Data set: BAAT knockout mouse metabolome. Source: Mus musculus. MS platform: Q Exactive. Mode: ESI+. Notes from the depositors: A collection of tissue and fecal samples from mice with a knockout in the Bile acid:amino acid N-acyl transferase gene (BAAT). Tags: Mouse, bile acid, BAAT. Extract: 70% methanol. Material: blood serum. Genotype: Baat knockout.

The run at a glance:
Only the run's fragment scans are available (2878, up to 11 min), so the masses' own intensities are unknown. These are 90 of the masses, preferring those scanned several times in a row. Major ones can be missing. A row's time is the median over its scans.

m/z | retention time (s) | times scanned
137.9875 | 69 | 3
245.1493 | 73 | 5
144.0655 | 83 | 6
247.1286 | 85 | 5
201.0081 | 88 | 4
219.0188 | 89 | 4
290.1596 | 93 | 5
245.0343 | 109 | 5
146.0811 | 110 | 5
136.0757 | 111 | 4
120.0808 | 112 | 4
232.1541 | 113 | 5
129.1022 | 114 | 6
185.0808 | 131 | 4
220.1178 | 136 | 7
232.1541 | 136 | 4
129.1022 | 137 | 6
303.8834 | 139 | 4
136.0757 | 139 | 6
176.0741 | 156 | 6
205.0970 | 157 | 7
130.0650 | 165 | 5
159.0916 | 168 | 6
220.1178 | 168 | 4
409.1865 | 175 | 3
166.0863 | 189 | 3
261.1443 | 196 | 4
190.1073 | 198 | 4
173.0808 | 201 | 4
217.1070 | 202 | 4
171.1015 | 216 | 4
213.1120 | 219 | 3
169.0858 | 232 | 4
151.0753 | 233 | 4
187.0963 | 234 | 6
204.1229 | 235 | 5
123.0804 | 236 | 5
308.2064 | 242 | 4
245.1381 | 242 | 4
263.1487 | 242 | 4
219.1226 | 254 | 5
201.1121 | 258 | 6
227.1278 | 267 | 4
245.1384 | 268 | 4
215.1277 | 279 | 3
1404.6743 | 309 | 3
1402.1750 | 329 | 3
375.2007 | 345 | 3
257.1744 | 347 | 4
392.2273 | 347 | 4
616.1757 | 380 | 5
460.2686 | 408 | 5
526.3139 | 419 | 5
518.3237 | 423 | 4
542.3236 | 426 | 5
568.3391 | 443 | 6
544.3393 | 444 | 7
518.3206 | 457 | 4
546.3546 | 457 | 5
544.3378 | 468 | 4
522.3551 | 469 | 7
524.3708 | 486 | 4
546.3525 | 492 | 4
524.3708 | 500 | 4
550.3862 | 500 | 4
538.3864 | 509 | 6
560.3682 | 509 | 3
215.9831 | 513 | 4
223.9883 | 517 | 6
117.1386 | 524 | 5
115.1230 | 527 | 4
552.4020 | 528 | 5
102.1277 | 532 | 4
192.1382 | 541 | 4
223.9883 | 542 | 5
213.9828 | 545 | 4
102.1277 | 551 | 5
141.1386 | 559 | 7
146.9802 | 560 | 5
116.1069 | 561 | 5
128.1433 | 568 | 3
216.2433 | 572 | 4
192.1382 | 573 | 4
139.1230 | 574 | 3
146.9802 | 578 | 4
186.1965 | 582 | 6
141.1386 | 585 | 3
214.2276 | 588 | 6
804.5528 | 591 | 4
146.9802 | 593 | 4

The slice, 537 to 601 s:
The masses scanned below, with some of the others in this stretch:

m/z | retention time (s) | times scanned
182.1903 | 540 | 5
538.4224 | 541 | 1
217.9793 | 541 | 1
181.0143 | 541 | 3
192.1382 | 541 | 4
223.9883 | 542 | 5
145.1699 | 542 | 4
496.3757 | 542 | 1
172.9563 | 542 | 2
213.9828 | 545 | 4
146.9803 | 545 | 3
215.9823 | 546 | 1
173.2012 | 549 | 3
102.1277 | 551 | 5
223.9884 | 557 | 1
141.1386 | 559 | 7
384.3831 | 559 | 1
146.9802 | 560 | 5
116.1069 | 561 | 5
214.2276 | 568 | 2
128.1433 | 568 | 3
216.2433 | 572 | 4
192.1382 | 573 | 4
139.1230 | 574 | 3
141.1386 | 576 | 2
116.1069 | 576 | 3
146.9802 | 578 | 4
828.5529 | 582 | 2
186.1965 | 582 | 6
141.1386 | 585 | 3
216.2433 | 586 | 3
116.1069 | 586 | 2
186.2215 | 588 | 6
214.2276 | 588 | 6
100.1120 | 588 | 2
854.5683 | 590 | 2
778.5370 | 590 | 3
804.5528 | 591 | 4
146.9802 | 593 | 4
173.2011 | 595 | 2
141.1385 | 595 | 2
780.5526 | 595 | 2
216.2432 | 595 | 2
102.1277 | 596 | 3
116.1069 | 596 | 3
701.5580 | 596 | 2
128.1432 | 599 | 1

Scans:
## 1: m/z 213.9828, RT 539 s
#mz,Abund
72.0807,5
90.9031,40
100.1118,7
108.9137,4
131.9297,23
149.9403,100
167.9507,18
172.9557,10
Reads as inorganic or metal-containing ion. (p = 0.80)

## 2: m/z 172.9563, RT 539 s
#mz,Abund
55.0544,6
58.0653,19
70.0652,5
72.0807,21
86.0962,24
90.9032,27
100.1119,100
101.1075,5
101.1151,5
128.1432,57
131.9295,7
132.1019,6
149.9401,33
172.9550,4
Reads as inorganic or metal-containing ion. This scan alone may not settle the call. (p = 0.78)

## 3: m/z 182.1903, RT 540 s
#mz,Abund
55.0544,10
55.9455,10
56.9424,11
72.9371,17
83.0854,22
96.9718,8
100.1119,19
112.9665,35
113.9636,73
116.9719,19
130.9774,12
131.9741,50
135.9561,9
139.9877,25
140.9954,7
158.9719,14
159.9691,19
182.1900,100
Reads as inorganic or metal-containing ion. (p = 0.80)

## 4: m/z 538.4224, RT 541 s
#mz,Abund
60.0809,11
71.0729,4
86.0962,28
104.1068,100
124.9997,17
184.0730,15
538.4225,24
C28H61NO6P+; most likely C28H60NO6P as [M+H]+. No structure assigned. (p = 0.88) Likely class: Glycerophospholipids.

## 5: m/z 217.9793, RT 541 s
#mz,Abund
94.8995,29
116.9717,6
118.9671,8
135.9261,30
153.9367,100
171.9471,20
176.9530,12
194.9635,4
Reads as inorganic or metal-containing ion. (p = 0.80)

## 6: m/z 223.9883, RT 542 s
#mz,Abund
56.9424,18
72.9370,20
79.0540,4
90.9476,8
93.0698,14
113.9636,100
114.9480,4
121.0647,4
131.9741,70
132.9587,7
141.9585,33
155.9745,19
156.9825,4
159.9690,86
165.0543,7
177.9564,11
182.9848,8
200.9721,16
Reads as inorganic or metal-containing ion. (p = 0.80)

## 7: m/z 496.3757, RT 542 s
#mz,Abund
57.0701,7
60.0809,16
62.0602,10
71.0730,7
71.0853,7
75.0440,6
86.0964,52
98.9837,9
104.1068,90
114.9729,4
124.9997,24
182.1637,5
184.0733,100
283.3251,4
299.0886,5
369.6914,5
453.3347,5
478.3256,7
A weak lead: LPC O-17:0, C25H54NO6P, [M+H]+. (p = 0.59)

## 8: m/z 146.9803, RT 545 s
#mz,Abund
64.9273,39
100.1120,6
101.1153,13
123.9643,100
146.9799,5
Reads as inorganic or metal-containing ion. (p = 0.80)

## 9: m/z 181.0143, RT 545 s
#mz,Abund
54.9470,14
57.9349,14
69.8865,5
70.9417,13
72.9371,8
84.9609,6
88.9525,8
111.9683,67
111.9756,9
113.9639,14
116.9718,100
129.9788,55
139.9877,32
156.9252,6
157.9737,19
Reads as inorganic or metal-containing ion. (p = 0.80)

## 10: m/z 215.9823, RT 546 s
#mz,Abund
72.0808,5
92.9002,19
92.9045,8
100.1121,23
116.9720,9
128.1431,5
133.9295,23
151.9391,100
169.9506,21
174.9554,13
Reads as inorganic or metal-containing ion. (p = 0.80)

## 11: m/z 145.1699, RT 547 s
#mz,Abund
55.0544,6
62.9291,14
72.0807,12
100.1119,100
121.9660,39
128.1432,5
Precursor loses C2H7N to 100.1119. Assigned ions: 128.1432 C8H18N+, 100.1119 C6H14N+, 72.0807 C4H10N+, 55.0544 C4H7+. Tentative composition C8H21N2+. (p = 0.71).
Chance of each structure for C8H20N2 [M+H]+: 1-N,1-N,3-N,3-N-tetramethylbutane-1,3-diamine, CC(CCN(C)C)N(C)C: 0.10; N',N'-dimethylhexane-1,6-diamine, CN(C)CCCCCCN: 0.07; N,N'-diethylbutane-1,4-diamine, CCNCCCCNCC: 0.04; something else: 0.79

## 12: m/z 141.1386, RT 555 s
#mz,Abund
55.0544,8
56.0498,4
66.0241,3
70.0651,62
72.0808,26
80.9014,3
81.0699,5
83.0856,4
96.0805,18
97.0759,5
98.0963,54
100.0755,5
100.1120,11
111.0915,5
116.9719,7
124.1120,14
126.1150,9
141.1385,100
Assigned ions: 98.0963 C6H12N+, 70.0651 C4H8N+. Ion formula C8H17N2+; adduct and structure open. (p = 0.99)

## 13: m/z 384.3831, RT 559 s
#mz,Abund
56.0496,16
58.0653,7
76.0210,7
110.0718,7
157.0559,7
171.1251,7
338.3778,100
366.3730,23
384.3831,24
C24H50NO2+; most likely C24H49NO2 as [M+H]+. No structure assigned. (p = 0.97)

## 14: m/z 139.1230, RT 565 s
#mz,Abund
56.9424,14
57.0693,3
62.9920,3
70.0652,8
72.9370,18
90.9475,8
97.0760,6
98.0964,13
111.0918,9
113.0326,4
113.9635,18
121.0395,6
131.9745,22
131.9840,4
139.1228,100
Precursor loses C2H4 to 111.0918, C3H6 to 97.0760. Ion formula C8H15N2+; adduct and structure open. This scan alone may not settle the call.

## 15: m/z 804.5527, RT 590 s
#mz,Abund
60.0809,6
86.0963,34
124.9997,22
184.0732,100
Fragments are those of a phosphatidylcholine. Mass fits PC 38:7, C46H78NO8P, as [M+H]+. Sum composition; the individual chains are not resolved.

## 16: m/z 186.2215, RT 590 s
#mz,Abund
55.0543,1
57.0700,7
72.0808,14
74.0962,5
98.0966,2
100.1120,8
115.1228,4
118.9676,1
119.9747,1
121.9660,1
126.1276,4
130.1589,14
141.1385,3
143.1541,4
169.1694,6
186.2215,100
Ion formula C12H28N+; adduct and structure open. (p = 1.00) Likely class: Organonitrogen compounds.

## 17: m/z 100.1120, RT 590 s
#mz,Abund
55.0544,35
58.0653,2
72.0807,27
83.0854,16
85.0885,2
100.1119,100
Fragments: 83.0854 C6H11+, 72.0807 C4H10N+, 55.0544 C4H7+. Ion formula C6H14N+; adduct and structure open. (p = 1.00) Likely class: Organonitrogen compounds.

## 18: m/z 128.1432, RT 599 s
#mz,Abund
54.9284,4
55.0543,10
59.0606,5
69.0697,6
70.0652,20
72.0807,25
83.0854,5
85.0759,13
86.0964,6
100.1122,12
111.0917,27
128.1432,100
Precursor loses C2H4 to 100.1122, C3H6 to 86.0964, C4H8 to 72.0807, C3H9N to 69.0697. Assigned product ions: 100.1122 C6H14N+, 86.0964 C5H12N+, 72.0807 C4H10N+, 70.0652 C4H8N+, 69.0697 C5H9+, 55.0543 C4H7+. C8H18N+; most likely C8H17N as [M+H]+. No structure assigned. (p = 0.84)

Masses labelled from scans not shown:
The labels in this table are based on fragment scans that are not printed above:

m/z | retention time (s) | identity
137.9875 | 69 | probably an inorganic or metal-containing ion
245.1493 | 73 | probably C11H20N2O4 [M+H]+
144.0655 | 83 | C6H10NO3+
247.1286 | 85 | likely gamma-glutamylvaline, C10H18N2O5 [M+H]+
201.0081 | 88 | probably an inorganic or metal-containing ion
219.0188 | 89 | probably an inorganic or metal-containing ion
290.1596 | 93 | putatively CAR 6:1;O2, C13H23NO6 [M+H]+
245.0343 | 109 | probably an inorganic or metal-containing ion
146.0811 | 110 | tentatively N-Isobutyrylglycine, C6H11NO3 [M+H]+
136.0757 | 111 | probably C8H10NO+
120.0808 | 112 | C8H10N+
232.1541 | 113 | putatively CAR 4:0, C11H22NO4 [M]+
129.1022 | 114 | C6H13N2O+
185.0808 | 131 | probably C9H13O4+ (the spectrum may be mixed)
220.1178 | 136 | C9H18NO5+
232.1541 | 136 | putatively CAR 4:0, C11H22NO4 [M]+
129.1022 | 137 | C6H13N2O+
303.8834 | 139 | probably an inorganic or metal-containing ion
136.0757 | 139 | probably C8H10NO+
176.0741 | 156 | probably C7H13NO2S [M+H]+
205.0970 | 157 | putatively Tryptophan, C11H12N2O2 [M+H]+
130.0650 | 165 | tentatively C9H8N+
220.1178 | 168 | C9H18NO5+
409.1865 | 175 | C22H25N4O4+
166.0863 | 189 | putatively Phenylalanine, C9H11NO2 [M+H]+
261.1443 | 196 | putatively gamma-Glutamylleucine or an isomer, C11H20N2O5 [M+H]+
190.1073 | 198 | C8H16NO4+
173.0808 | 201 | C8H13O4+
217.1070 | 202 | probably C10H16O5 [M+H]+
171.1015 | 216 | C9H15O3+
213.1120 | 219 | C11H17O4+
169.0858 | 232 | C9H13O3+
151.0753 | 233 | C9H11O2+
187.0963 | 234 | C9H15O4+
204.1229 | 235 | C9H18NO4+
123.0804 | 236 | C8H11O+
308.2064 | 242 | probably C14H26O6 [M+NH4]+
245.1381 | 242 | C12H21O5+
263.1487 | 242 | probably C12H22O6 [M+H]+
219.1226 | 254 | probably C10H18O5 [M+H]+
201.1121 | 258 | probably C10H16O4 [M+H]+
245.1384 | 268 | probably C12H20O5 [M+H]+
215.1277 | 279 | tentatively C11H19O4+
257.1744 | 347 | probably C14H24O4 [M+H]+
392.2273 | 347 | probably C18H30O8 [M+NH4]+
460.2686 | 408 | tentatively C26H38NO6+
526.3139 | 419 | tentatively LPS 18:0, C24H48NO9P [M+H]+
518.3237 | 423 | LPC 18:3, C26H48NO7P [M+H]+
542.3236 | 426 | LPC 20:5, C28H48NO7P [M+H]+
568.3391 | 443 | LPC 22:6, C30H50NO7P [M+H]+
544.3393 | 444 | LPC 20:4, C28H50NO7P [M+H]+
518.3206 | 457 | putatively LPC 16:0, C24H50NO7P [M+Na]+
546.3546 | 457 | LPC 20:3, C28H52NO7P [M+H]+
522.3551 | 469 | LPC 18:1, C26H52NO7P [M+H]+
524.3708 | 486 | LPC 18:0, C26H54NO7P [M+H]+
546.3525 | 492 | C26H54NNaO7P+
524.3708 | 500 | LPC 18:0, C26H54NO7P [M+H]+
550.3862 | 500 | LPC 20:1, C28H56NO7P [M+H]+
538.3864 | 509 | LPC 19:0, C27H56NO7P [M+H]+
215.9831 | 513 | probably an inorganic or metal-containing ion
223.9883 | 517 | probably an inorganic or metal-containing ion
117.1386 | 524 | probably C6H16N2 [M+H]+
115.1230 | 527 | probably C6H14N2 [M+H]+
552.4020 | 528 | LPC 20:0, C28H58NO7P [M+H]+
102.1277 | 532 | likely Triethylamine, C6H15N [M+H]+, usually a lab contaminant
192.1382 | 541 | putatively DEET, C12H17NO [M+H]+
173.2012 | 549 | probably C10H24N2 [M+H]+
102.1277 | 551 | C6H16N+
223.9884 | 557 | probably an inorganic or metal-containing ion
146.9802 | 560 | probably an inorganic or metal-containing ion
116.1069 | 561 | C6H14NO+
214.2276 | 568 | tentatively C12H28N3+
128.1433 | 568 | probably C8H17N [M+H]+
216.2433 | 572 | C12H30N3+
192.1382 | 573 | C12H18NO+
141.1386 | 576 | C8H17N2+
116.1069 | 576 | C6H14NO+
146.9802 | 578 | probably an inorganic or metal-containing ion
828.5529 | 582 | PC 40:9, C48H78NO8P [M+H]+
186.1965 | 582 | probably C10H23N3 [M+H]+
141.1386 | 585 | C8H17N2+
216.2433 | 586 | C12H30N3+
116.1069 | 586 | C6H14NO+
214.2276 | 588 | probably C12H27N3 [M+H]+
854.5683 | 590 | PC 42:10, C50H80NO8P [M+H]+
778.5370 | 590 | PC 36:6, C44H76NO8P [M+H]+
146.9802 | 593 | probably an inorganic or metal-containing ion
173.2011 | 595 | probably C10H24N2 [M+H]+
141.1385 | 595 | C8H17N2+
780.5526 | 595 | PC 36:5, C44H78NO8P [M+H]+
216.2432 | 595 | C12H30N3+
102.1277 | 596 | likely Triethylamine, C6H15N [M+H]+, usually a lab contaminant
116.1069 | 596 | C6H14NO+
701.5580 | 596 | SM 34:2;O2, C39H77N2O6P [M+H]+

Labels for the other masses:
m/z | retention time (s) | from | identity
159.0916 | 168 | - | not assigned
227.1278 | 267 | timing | probably [M+H-H2O]+ of the molecule that gives 245.1384 (C12H20O5)
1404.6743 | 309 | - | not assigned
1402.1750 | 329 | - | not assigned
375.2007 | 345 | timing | probably [M+H]+ of the molecule that gives 392.2273 (C18H30O8)
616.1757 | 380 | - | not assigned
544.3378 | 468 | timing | probably [M+Na]+ of the molecule that gives 522.3551 (LPC 18:1)
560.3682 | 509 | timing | probably [M+Na]+ of the molecule that gives 538.3864 (LPC 19:0)
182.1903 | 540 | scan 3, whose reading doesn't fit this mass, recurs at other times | not assigned (perhaps background, or a peak's tail)
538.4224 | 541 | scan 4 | probably C28H60NO6P [M+H]+
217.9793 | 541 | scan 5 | probably an inorganic or metal-containing ion
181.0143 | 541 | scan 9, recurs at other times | probably an inorganic or metal-containing ion (perhaps background, or a peak's tail)
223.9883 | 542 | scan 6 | probably an inorganic or metal-containing ion
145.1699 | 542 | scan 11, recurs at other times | tentatively C8H21N2+ (perhaps background, or a peak's tail)
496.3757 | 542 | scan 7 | tentatively LPC O-17:0, C25H54NO6P [M+H]+
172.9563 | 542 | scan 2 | probably an inorganic or metal-containing ion
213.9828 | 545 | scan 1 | probably an inorganic or metal-containing ion
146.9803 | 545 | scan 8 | probably an inorganic or metal-containing ion
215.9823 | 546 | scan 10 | probably an inorganic or metal-containing ion
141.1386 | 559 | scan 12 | C8H17N2+
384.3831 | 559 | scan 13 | probably C24H49NO2 [M+H]+
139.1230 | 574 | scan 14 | probably C8H15N2+
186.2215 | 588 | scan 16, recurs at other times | C12H28N+ (perhaps background, or a peak's tail)
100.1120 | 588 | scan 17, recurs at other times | C6H14N+ (perhaps background, or a peak's tail)
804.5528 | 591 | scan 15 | PC 38:7, C46H78NO8P [M+H]+
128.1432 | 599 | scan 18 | probably C8H17N [M+H]+

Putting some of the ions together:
- At 268 s, 2 masses probably come from one molecule, C12H20O5: 245.1384 [M+H]+ and 227.1278 [M+H-H2O]+.
- At 347 s, 2 masses probably come from one molecule, C18H30O8: 392.2273 [M+NH4]+ and 375.2007 [M+H]+.
- At 469 s, 2 masses probably come from one molecule, LPC 18:1 (C26H52NO7P): 522.3551 [M+H]+ and 544.3378 [M+Na]+.
- At 509 s, 2 masses probably come from one molecule, LPC 19:0 (C27H56NO7P): 538.3864 [M+H]+ and 560.3682 [M+Na]+.